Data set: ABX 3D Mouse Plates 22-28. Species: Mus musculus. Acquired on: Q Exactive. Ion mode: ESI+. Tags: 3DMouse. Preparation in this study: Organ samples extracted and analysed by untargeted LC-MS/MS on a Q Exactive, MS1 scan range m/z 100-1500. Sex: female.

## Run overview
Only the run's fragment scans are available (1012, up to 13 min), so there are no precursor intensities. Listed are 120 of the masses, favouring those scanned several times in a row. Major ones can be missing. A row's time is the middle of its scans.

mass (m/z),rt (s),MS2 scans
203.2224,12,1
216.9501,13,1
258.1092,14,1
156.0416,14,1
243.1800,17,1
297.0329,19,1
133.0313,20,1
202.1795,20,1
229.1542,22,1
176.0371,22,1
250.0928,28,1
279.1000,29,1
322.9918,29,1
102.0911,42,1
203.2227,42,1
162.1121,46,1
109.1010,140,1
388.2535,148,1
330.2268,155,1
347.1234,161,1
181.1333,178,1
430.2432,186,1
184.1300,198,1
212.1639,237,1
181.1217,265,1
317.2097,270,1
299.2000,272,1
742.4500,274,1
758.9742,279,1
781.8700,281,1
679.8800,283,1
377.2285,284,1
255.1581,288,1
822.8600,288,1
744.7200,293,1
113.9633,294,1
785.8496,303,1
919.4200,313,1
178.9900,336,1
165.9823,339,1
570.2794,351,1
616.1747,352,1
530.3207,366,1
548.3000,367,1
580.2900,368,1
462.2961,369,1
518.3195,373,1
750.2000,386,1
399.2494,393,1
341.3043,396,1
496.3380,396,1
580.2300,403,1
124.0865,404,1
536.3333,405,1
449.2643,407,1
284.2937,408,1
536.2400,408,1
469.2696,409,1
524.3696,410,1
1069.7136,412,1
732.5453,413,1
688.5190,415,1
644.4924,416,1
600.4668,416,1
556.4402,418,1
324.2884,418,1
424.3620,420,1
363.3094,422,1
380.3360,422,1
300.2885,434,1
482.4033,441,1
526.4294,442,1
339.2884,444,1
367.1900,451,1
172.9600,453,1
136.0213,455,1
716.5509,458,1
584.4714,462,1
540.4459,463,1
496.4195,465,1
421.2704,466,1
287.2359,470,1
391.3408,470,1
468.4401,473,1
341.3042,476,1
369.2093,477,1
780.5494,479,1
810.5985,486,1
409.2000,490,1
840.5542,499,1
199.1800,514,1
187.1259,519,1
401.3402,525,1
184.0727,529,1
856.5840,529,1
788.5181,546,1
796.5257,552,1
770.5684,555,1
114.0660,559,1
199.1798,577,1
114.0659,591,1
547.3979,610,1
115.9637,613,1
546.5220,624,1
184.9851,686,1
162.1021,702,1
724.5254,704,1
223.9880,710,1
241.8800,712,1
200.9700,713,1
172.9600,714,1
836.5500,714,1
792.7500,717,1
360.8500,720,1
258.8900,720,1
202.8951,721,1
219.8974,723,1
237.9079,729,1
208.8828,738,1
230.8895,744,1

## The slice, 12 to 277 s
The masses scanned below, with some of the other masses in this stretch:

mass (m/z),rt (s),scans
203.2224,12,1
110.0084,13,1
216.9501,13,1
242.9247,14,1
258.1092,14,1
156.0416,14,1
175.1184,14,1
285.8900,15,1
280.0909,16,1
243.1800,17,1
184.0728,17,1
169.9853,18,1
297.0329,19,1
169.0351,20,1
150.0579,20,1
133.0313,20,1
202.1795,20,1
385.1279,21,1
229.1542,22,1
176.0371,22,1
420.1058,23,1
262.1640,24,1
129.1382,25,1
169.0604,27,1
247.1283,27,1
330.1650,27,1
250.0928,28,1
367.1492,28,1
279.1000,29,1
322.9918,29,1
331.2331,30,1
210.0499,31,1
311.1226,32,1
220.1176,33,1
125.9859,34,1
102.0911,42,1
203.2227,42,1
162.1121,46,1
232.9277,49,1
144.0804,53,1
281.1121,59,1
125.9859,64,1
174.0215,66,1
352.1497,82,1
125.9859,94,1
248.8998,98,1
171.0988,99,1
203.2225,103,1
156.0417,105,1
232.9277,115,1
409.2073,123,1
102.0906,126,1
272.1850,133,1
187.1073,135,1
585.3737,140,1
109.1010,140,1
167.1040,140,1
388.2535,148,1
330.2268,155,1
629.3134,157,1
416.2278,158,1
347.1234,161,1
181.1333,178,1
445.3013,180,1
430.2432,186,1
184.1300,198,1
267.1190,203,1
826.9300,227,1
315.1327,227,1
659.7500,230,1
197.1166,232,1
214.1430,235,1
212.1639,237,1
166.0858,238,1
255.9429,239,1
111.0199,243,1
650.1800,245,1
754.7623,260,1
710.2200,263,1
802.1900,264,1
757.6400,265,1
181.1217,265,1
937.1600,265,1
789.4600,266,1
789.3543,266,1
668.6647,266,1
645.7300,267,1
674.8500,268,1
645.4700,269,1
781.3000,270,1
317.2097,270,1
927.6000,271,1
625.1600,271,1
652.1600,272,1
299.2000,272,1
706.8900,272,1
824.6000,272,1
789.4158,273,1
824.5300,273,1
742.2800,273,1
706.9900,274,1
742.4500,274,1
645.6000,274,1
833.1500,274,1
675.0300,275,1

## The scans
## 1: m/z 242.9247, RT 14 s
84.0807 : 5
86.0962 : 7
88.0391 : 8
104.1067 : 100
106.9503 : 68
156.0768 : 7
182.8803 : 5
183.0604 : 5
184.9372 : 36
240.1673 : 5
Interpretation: Likely inorganic or metal-containing ion. This scan alone may not settle the call. Estimated probability 0.78.

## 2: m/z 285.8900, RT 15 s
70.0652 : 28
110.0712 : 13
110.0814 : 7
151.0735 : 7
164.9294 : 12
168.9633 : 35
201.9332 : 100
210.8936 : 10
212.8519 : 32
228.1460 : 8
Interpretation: Likely inorganic or metal-containing ion. Estimated probability 0.80.

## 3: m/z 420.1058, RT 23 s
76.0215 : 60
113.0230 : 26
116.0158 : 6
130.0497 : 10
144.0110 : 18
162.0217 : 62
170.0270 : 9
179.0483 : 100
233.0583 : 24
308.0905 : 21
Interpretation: Ion C15H22N3O9S+, likely [M+H]+ of C15H21N3O9S; structure open. Estimated probability 0.90. Likely class: Carboxylic acids and derivatives.
Annotated peaks:
76.0215 = C2H6NS+
113.0230 = C5H5O3+
116.0158 = C4H6NOS+
130.0497 = C5H8NO3+
144.0110 = C5H6NO2S+
162.0217 = C5H8NO3S+
170.0270 = C7H8NO2S+
233.0583 = C8H13N2O4S+ (C7H9NO5 lost)
308.0905 = C10H18N3O6S+ (C5H4O3 lost)

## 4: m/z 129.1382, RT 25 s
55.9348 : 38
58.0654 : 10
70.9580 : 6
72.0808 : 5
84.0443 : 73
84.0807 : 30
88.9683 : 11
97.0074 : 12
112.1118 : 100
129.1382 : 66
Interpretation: The ion is C7H17N2+. This scan alone may not settle the call.

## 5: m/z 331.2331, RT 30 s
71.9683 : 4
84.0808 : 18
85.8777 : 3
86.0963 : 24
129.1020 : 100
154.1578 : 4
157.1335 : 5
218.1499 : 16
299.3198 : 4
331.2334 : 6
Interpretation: Ion C15H31N4O4+, likely [M+H]+ of C15H30N4O4; structure open. Estimated probability 0.99.
Annotated peaks:
84.0808 = C5H10N+
86.0963 = C5H12N+
129.1020 = C6H13N2O+
157.1335 = C8H17N2O+ (C7H14N2O3 lost)
218.1499 = C9H20N3O3+ (C6H11NO lost)
331.2334 = precursor
Chance of each structure for C15H30N4O4 [M+H]+:
0.10 Ile-Lys-Ala, CCC(C)C(N)C(=O)NC(CCCCN)C(=O)NC(C)C(=O)O
0.03 Leu-Lys-Ala, CC(C)CC(N)C(=O)NC(CCCCN)C(=O)NC(C)C(=O)O
0.87 something else

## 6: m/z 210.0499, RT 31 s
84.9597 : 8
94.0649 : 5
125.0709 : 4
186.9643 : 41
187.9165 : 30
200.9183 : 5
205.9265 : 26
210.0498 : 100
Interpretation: Likely inorganic or metal-containing ion. Estimated probability 0.80.

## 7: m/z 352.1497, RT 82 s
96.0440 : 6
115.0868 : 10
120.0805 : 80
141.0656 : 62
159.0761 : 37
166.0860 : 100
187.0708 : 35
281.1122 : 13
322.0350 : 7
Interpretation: [M+H]+ of C16H21N3O6; a weak lead is Ala-Asp-Phe, CC(N)C(=O)NC(CC(=O)O)C(=O)NC(Cc1ccccc1)C(=O)O or something close to it. Estimated probability 0.64.
Annotated peaks:
96.0440 = C5H6NO+
115.0868 = C5H11N2O+
120.0805 = C8H10N+
141.0656 = C6H9N2O2+
159.0761 = C6H11N2O3+ (C10H11NO3 lost)
166.0860 = C9H12NO2+ (C7H10N2O4 lost)
187.0708 = C7H11N2O4+ (C9H11NO2 lost)
281.1122 = C13H17N2O5+ (C3H5NO lost)

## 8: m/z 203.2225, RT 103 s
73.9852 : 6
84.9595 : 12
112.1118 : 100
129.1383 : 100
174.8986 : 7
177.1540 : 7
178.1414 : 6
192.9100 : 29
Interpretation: Likely Spermine, NCCCNCCCCNCCCN (C10H26N4, [M+H]+). Much of the strong signal is not assigned to this ion.

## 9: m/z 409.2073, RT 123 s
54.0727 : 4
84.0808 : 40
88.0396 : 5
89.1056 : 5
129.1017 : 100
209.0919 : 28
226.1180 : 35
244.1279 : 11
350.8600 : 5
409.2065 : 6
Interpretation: Likely Asp-Lys-Phe, NCCCCC(NC(=O)C(N)CC(=O)O)C(=O)NC(Cc1ccccc1)C(=O)O or a close isomer (C19H28N4O6, [M+H]+). Estimated probability 0.72.
Annotated peaks:
84.0808 = C5H10N+
88.0396 = C3H6NO2+
129.1017 = C6H13N2O+
209.0919 = C10H13N2O3+
226.1180 = C10H16N3O3+ (C9H13NO3 lost)
244.1279 = C10H18N3O4+ (C9H11NO2 lost)
409.2065 = precursor

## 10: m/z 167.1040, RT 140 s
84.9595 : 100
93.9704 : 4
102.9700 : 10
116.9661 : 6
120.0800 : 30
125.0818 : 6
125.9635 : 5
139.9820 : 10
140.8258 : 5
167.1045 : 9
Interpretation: Likely inorganic or metal-containing ion. Estimated probability 0.80.

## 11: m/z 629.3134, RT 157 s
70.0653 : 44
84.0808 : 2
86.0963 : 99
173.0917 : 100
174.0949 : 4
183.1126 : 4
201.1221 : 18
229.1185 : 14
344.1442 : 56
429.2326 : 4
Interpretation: Ion C27H45N6O11+, likely [M+H]+ of C27H44N6O11; structure open. Estimated probability 0.75.
Annotated peaks:
70.0653 = C4H8N+
86.0963 = C5H12N+
173.0917 = C7H13N2O3+
183.1126 = C9H15N2O2+
201.1221 = C9H17N2O3+
344.1442 = C14H22N3O7+

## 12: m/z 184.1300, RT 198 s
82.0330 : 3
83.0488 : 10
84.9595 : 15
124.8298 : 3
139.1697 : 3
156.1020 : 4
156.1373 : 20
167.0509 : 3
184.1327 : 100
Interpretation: Ion C10H18NO2+, likely [M+H]+ of C10H17NO2; structure open. Estimated probability 0.81.
Annotated peaks:
83.0488 = C5H7O+ (C5H11NO lost)
156.1020 = C8H14NO2+ (C2H4 lost)
156.1373 = C9H18NO+ (CO lost)
184.1327 = precursor
Chance of each structure for C10H17NO2 [M+H]+:
0.05 3-butan-2-yl-3-methylpiperidine-2,5-dione, CCC(C)C1(C)CC(=O)CNC1=O
0.05 N-[(3R)-1-cyclopropyl-4-methyl-1-oxopentan-3-yl]formamide, CC(C)C(CC(=O)C1CC1)NC=O
0.90 something else

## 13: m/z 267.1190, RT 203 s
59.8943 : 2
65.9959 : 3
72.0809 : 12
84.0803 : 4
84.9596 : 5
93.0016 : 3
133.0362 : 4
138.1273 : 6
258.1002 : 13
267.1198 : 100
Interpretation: Low-mass fragments fit 72.0809 C4H10N+.

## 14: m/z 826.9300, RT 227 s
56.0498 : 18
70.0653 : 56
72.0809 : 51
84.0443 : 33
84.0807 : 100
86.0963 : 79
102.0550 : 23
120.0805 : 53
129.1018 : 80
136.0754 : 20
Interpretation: Low-mass fragments fit 136.0754 C8H10NO+, 129.1018 C6H13N2O+, 120.0805 C8H10N+, 102.0550 C4H8NO2+, 86.0963 C5H12N+, 84.0807 C5H10N+, 84.0443 C4H6NO+, 72.0809 C4H10N+, 70.0653 C4H8N+, 56.0498 C3H6N+.

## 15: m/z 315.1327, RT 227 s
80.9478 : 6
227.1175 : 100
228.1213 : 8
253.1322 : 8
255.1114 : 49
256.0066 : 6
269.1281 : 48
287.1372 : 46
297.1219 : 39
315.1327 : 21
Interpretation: Ion C17H19N2O4+, likely [M+H]+ of C17H18N2O4; structure open. Estimated probability 0.80.
Annotated peaks:
227.1175 = C14H15N2O+ (C3H4O3 lost)
253.1322 = C16H17N2O+ (CH2O3 lost)
255.1114 = C15H15N2O2+ (C2H4O2 lost)
269.1281 = C16H17N2O2+ (CH2O2 lost)
297.1219 = C17H17N2O3+ (H2O lost)
315.1327 = precursor
Chance of each structure for C17H18N2O4 [M+H]+:
0.23 C=CC1=C(C)C(=O)NC1=Cc1[nH]c(C=O)c(CCC(=O)O)c1C
0.06 C=CC1=C(C)C(=Cc2[nH]c(C=O)c(CCC(=O)O)c2C)NC1=O
0.71 something else

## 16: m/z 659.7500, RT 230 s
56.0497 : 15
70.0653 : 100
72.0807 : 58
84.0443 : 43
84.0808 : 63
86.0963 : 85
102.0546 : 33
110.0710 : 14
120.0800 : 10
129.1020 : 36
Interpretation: Low-mass fragments fit 129.1020 C6H13N2O+, 120.0800 C8H10N+, 110.0710 C5H8N3+, 102.0546 C4H8NO2+, 86.0963 C5H12N+, 84.0808 C5H10N+, 84.0443 C4H6NO+, 72.0807 C4H10N+, 70.0653 C4H8N+, 56.0497 C3H6N+.

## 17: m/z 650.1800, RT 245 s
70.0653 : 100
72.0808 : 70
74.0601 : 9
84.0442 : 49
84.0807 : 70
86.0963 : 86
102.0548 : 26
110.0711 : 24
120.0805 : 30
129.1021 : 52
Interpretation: Low-mass fragments fit 129.1021 C6H13N2O+, 120.0805 C8H10N+, 110.0711 C5H8N3+, 102.0548 C4H8NO2+, 86.0963 C5H12N+, 84.0807 C5H10N+, 84.0442 C4H6NO+, 74.0601 C3H8NO+, 72.0808 C4H10N+, 70.0653 C4H8N+. Candidate ion formulas, none certain: C28H32N3O15+, score 0.09.

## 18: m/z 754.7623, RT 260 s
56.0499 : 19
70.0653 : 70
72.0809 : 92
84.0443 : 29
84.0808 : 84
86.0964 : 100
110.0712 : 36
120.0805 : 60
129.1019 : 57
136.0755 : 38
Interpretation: Low-mass fragments fit 136.0755 C8H10NO+, 120.0805 C8H10N+, 86.0964 C5H12N+, 84.0808 C5H10N+, 84.0443 C4H6NO+, 72.0809 C4H10N+, 70.0653 C4H8N+, 56.0499 C3H6N+. Candidate ion formulas, none certain: C48H100NO4+, score 0.62.

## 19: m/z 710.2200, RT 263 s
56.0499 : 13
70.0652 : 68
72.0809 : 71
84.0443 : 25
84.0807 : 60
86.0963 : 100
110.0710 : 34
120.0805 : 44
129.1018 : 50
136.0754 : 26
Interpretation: Low-mass fragments fit 136.0754 C8H10NO+, 129.1018 C6H13N2O+, 120.0805 C8H10N+, 110.0710 C5H8N3+, 86.0963 C5H12N+, 84.0807 C5H10N+, 84.0443 C4H6NO+, 72.0809 C4H10N+, 70.0652 C4H8N+, 56.0499 C3H6N+. Candidate ion formulas, none certain: C25H41N3NaO19+, score 0.10.

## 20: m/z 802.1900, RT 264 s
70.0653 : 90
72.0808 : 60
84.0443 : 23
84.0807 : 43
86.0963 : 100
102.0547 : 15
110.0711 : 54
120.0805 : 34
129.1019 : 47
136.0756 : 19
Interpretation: Low-mass fragments fit 136.0756 C8H10NO+, 129.1019 C6H13N2O+, 120.0805 C8H10N+, 110.0711 C5H8N3+, 102.0547 C4H8NO2+, 86.0963 C5H12N+, 84.0807 C5H10N+, 84.0443 C4H6NO+, 72.0808 C4H10N+, 70.0653 C4H8N+.

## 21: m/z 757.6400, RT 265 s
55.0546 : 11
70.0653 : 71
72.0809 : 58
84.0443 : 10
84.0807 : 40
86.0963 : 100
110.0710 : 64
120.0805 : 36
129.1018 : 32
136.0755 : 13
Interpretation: Low-mass fragments fit 136.0755 C8H10NO+, 129.1018 C6H13N2O+, 120.0805 C8H10N+, 110.0710 C5H8N3+, 86.0963 C5H12N+, 84.0807 C5H10N+, 84.0443 C4H6NO+, 72.0809 C4H10N+, 70.0653 C4H8N+, 55.0546 C4H7+.

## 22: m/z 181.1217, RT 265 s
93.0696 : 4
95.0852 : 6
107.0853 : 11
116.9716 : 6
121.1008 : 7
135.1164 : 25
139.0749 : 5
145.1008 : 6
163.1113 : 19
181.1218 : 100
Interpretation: Likely Dihydroactinidiolide, CC1(C)CCCC2(C)OC(=O)C=C12 (C11H16O2, [M+H]+). Estimated probability 0.82. Likely class: Benzofurans.
Annotated peaks:
93.0696 = C7H9+ (C4H8O2 lost)
95.0852 = C7H11+ (C4H6O2 lost)
107.0853 = C8H11+ (C3H6O2 lost)
121.1008 = C9H13+ (C2H4O2 lost)
135.1164 = C10H15+ (CH2O2 lost)
139.0749 = C8H11O2+ (C3H6 lost)
145.1008 = C11H13+ (2 H2O lost)
163.1113 = C11H15O+ (H2O lost)
181.1218 = precursor
Chance of each structure for C11H16O2 [M+H]+:
0.82 Dihydroactinidiolide, CC1(C)CCCC2(C)OC(=O)C=C12
0.18 something else

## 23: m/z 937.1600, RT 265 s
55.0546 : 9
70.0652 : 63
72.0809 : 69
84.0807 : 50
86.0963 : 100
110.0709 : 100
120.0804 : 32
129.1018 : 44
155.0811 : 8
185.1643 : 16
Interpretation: Low-mass fragments fit 155.0811 C7H11N2O2+, 129.1018 C6H13N2O+, 120.0804 C8H10N+, 110.0709 C5H8N3+, 86.0963 C5H12N+, 84.0807 C5H10N+, 72.0809 C4H10N+, 70.0652 C4H8N+, 55.0546 C4H7+.

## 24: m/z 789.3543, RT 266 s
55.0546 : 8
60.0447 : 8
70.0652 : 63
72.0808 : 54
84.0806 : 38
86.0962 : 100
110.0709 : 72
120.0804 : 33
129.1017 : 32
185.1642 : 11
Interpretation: Low-mass fragments fit 129.1017 C6H13N2O+, 120.0804 C8H10N+, 110.0709 C5H8N3+, 86.0962 C5H12N+, 84.0806 C5H10N+, 72.0808 C4H10N+, 70.0652 C4H8N+, 60.0447 C2H6NO+, 55.0546 C4H7+.

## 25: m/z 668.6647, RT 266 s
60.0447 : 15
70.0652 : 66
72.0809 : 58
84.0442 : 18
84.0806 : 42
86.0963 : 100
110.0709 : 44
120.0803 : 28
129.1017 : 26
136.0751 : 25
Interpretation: Low-mass fragments fit 136.0751 C8H10NO+, 129.1017 C6H13N2O+, 120.0803 C8H10N+, 110.0709 C5H8N3+, 86.0963 C5H12N+, 84.0806 C5H10N+, 84.0442 C4H6NO+, 72.0809 C4H10N+, 70.0652 C4H8N+, 60.0447 C2H6NO+. Candidate ion formulas, none certain: C41H86N3O3+, score 0.19.

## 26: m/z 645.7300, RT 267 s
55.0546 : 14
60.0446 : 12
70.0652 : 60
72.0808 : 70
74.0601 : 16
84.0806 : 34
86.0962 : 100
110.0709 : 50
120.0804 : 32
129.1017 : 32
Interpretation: Low-mass fragments fit 129.1017 C6H13N2O+, 120.0804 C8H10N+, 110.0709 C5H8N3+, 86.0962 C5H12N+, 84.0806 C5H10N+, 74.0601 C3H8NO+, 72.0808 C4H10N+, 70.0652 C4H8N+, 60.0446 C2H6NO+, 55.0546 C4H7+.

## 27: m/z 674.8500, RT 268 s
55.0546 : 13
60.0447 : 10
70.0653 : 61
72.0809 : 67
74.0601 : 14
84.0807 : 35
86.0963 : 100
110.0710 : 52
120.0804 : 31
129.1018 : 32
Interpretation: Low-mass fragments fit 129.1018 C6H13N2O+, 120.0804 C8H10N+, 110.0710 C5H8N3+, 86.0963 C5H12N+, 84.0807 C5H10N+, 74.0601 C3H8NO+, 72.0809 C4H10N+, 70.0653 C4H8N+, 60.0447 C2H6NO+, 55.0546 C4H7+.

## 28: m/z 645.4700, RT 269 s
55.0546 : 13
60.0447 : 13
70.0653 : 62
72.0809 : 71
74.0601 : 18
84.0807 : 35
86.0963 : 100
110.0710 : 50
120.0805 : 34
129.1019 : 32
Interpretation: Low-mass fragments fit 129.1019 C6H13N2O+, 120.0805 C8H10N+, 110.0710 C5H8N3+, 86.0963 C5H12N+, 84.0807 C5H10N+, 74.0601 C3H8NO+, 72.0809 C4H10N+, 70.0653 C4H8N+, 60.0447 C2H6NO+, 55.0546 C4H7+.

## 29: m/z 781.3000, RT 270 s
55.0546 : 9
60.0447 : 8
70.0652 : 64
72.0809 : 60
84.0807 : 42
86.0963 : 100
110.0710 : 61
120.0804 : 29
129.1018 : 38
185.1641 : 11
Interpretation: Low-mass fragments fit 129.1018 C6H13N2O+, 120.0804 C8H10N+, 110.0710 C5H8N3+, 86.0963 C5H12N+, 84.0807 C5H10N+, 72.0809 C4H10N+, 70.0652 C4H8N+, 60.0447 C2H6NO+, 55.0546 C4H7+.

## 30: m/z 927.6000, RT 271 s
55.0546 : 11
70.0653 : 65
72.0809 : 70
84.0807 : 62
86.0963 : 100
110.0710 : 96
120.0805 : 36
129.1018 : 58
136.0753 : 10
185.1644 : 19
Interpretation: Low-mass fragments fit 136.0753 C8H10NO+, 129.1018 C6H13N2O+, 120.0805 C8H10N+, 110.0710 C5H8N3+, 86.0963 C5H12N+, 84.0807 C5H10N+, 72.0809 C4H10N+, 70.0653 C4H8N+, 55.0546 C4H7+.

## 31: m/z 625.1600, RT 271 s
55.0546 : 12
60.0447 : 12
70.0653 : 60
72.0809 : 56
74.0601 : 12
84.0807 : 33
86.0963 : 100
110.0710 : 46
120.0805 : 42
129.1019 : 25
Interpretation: Low-mass fragments fit 129.1019 C6H13N2O+, 120.0805 C8H10N+, 110.0710 C5H8N3+, 86.0963 C5H12N+, 84.0807 C5H10N+, 74.0601 C3H8NO+, 72.0809 C4H10N+, 70.0653 C4H8N+, 60.0447 C2H6NO+, 55.0546 C4H7+.

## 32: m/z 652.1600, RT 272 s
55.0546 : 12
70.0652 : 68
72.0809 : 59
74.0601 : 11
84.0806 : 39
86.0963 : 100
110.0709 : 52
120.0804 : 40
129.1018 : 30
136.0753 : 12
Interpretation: Low-mass fragments fit 136.0753 C8H10NO+, 129.1018 C6H13N2O+, 120.0804 C8H10N+, 110.0709 C5H8N3+, 86.0963 C5H12N+, 84.0806 C5H10N+, 74.0601 C3H8NO+, 72.0809 C4H10N+, 70.0652 C4H8N+, 55.0546 C4H7+. Candidate ion formulas, none certain: C27H30N3O16+, score 0.09.

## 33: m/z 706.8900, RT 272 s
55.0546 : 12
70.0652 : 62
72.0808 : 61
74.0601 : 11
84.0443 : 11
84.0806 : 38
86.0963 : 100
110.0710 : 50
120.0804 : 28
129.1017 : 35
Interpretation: Low-mass fragments fit 129.1017 C6H13N2O+, 120.0804 C8H10N+, 110.0710 C5H8N3+, 86.0963 C5H12N+, 84.0806 C5H10N+, 84.0443 C4H6NO+, 74.0601 C3H8NO+, 72.0808 C4H10N+, 70.0652 C4H8N+, 55.0546 C4H7+.

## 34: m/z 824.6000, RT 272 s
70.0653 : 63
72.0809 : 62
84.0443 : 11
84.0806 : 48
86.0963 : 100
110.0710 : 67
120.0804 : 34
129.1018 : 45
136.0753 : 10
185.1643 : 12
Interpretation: Low-mass fragments fit 136.0753 C8H10NO+, 129.1018 C6H13N2O+, 120.0804 C8H10N+, 110.0710 C5H8N3+, 86.0963 C5H12N+, 84.0806 C5H10N+, 84.0443 C4H6NO+, 72.0809 C4H10N+, 70.0653 C4H8N+.

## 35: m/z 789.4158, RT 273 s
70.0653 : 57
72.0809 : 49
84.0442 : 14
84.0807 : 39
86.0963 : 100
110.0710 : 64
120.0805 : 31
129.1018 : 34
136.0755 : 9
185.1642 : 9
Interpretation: Low-mass fragments fit 136.0755 C8H10NO+, 129.1018 C6H13N2O+, 120.0805 C8H10N+, 110.0710 C5H8N3+, 86.0963 C5H12N+, 84.0807 C5H10N+, 84.0442 C4H6NO+, 72.0809 C4H10N+, 70.0653 C4H8N+.

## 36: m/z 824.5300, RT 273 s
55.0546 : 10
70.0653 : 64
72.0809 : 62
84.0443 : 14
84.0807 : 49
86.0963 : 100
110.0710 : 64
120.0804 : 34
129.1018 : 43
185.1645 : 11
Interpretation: Low-mass fragments fit 129.1018 C6H13N2O+, 120.0804 C8H10N+, 110.0710 C5H8N3+, 86.0963 C5H12N+, 84.0807 C5H10N+, 84.0443 C4H6NO+, 72.0809 C4H10N+, 70.0653 C4H8N+, 55.0546 C4H7+.

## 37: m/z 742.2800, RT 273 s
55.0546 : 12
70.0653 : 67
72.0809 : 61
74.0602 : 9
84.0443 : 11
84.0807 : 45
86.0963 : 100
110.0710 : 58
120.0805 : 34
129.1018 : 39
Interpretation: Low-mass fragments fit 129.1018 C6H13N2O+, 120.0805 C8H10N+, 110.0710 C5H8N3+, 86.0963 C5H12N+, 84.0807 C5H10N+, 84.0443 C4H6NO+, 74.0602 C3H8NO+, 72.0809 C4H10N+, 70.0653 C4H8N+, 55.0546 C4H7+. Candidate ion formulas, none certain: C36H44N3O14+, score 0.11.

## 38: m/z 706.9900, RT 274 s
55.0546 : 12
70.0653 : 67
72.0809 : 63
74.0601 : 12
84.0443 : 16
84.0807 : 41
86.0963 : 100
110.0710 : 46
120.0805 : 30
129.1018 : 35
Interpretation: Low-mass fragments fit 129.1018 C6H13N2O+, 120.0805 C8H10N+, 110.0710 C5H8N3+, 86.0963 C5H12N+, 84.0807 C5H10N+, 84.0443 C4H6NO+, 74.0601 C3H8NO+, 72.0809 C4H10N+, 70.0653 C4H8N+, 55.0546 C4H7+.

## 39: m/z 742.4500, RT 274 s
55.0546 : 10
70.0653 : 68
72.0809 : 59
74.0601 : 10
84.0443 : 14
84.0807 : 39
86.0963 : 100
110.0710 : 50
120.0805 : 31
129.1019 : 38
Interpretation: Low-mass fragments fit 129.1019 C6H13N2O+, 120.0805 C8H10N+, 110.0710 C5H8N3+, 86.0963 C5H12N+, 84.0807 C5H10N+, 84.0443 C4H6NO+, 74.0601 C3H8NO+, 72.0809 C4H10N+, 70.0653 C4H8N+, 55.0546 C4H7+.

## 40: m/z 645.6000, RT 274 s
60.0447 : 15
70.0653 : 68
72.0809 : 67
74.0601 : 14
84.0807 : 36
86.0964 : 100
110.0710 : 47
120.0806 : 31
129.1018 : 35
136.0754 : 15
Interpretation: Low-mass fragments fit 136.0754 C8H10NO+, 129.1018 C6H13N2O+, 120.0806 C8H10N+, 110.0710 C5H8N3+, 86.0964 C5H12N+, 84.0807 C5H10N+, 74.0601 C3H8NO+, 72.0809 C4H10N+, 70.0653 C4H8N+, 60.0447 C2H6NO+.

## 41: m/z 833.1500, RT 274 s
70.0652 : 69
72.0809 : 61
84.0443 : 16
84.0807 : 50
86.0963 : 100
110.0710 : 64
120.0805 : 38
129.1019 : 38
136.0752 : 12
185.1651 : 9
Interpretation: Low-mass fragments fit 136.0752 C8H10NO+, 129.1019 C6H13N2O+, 120.0805 C8H10N+, 110.0710 C5H8N3+, 86.0963 C5H12N+, 84.0807 C5H10N+, 84.0443 C4H6NO+, 72.0809 C4H10N+, 70.0652 C4H8N+.

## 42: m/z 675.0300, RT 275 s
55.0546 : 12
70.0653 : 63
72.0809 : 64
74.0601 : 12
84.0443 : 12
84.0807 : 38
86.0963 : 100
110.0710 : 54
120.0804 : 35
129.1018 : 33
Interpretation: Low-mass fragments fit 129.1018 C6H13N2O+, 120.0804 C8H10N+, 110.0710 C5H8N3+, 86.0963 C5H12N+, 84.0807 C5H10N+, 84.0443 C4H6NO+, 74.0601 C3H8NO+, 72.0809 C4H10N+, 70.0653 C4H8N+, 55.0546 C4H7+.

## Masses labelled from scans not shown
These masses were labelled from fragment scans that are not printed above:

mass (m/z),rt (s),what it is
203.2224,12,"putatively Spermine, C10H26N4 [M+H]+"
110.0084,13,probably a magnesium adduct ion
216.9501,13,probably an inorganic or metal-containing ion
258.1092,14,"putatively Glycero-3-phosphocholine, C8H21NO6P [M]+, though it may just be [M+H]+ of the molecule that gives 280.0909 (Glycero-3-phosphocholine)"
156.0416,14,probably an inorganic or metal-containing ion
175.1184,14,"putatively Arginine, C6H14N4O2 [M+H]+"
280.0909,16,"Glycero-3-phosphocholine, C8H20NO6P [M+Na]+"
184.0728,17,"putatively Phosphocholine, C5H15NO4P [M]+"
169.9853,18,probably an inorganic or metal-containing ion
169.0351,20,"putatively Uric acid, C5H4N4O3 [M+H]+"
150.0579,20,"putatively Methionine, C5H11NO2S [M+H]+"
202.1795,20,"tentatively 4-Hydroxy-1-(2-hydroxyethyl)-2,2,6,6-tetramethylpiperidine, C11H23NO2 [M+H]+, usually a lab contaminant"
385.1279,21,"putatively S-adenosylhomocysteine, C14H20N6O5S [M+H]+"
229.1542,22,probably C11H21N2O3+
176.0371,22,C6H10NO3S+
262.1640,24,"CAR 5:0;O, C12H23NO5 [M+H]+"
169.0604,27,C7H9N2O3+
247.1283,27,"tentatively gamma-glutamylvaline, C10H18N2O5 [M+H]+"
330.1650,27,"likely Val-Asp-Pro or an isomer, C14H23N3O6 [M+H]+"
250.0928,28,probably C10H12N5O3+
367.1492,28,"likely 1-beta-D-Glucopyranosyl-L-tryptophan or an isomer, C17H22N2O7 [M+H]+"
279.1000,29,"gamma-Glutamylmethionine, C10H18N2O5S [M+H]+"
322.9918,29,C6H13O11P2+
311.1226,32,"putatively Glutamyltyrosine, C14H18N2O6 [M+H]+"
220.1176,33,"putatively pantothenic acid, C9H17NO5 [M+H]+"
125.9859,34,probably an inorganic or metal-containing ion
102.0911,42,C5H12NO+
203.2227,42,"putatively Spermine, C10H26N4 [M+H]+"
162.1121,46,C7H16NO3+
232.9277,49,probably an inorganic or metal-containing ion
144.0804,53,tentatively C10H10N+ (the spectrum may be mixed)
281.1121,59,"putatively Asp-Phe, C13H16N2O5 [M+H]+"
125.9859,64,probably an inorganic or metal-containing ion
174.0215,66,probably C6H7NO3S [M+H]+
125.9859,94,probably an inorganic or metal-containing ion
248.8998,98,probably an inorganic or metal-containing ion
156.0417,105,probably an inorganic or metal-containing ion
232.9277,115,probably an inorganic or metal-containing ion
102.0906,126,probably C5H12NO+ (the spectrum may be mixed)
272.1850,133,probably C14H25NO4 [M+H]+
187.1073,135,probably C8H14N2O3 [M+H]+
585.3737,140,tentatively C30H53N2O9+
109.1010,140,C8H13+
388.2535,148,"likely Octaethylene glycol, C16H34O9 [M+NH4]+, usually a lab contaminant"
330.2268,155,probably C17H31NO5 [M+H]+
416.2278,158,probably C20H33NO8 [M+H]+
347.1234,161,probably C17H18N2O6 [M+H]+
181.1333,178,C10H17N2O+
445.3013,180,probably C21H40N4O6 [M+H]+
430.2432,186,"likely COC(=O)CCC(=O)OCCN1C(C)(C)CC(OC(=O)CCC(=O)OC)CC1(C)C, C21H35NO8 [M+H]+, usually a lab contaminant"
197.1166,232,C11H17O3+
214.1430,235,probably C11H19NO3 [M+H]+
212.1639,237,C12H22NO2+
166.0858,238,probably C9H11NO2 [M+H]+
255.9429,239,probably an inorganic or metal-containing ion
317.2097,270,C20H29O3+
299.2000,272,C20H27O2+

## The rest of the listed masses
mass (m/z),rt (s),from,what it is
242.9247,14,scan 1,probably an inorganic or metal-containing ion
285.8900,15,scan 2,probably an inorganic or metal-containing ion
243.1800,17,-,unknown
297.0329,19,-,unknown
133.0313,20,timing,probably [M+H-NH3]+ of the molecule that gives 150.0579 (putatively Methionine)
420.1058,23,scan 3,probably C15H21N3O9S [M+H]+
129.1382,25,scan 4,probably C7H17N2+
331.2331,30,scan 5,probably C15H30N4O4 [M+H]+
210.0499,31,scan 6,probably an inorganic or metal-containing ion
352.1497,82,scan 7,"tentatively Ala-Asp-Phe or an isomer, C16H21N3O6 [M+H]+"
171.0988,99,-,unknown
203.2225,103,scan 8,"likely Spermine, C10H26N4 [M+H]+ (the spectrum may be mixed)"
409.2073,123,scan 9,"likely Asp-Lys-Phe or an isomer, C19H28N4O6 [M+H]+"
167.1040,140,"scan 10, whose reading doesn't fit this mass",unknown
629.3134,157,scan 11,probably C27H44N6O11 [M+H]+
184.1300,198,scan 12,probably C10H17NO2 [M+H]+
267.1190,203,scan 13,unknown
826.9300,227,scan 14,unknown
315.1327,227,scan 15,probably C17H18N2O4 [M+H]+
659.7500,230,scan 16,unknown
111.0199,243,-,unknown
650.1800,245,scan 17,unknown
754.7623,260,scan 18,unknown
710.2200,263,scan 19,unknown
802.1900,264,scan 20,unknown
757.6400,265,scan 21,unknown
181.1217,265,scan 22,"likely Dihydroactinidiolide, C11H16O2 [M+H]+"
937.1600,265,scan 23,unknown
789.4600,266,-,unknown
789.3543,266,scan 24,unknown
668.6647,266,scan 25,unknown
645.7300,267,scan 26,unknown
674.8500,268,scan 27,unknown
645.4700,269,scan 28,unknown
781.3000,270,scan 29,unknown
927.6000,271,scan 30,unknown
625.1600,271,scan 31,unknown
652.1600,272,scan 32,unknown
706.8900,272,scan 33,unknown
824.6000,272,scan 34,unknown
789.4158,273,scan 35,unknown
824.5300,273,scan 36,unknown
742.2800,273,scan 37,unknown
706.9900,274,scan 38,unknown
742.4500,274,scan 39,unknown
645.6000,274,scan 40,unknown
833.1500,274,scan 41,unknown
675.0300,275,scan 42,unknown

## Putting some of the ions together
- At 20 s, 2 masses probably come from one molecule, putatively Methionine (C5H11NO2S): 150.0579 [M+H]+ and 133.0313 [M+H-NH3]+.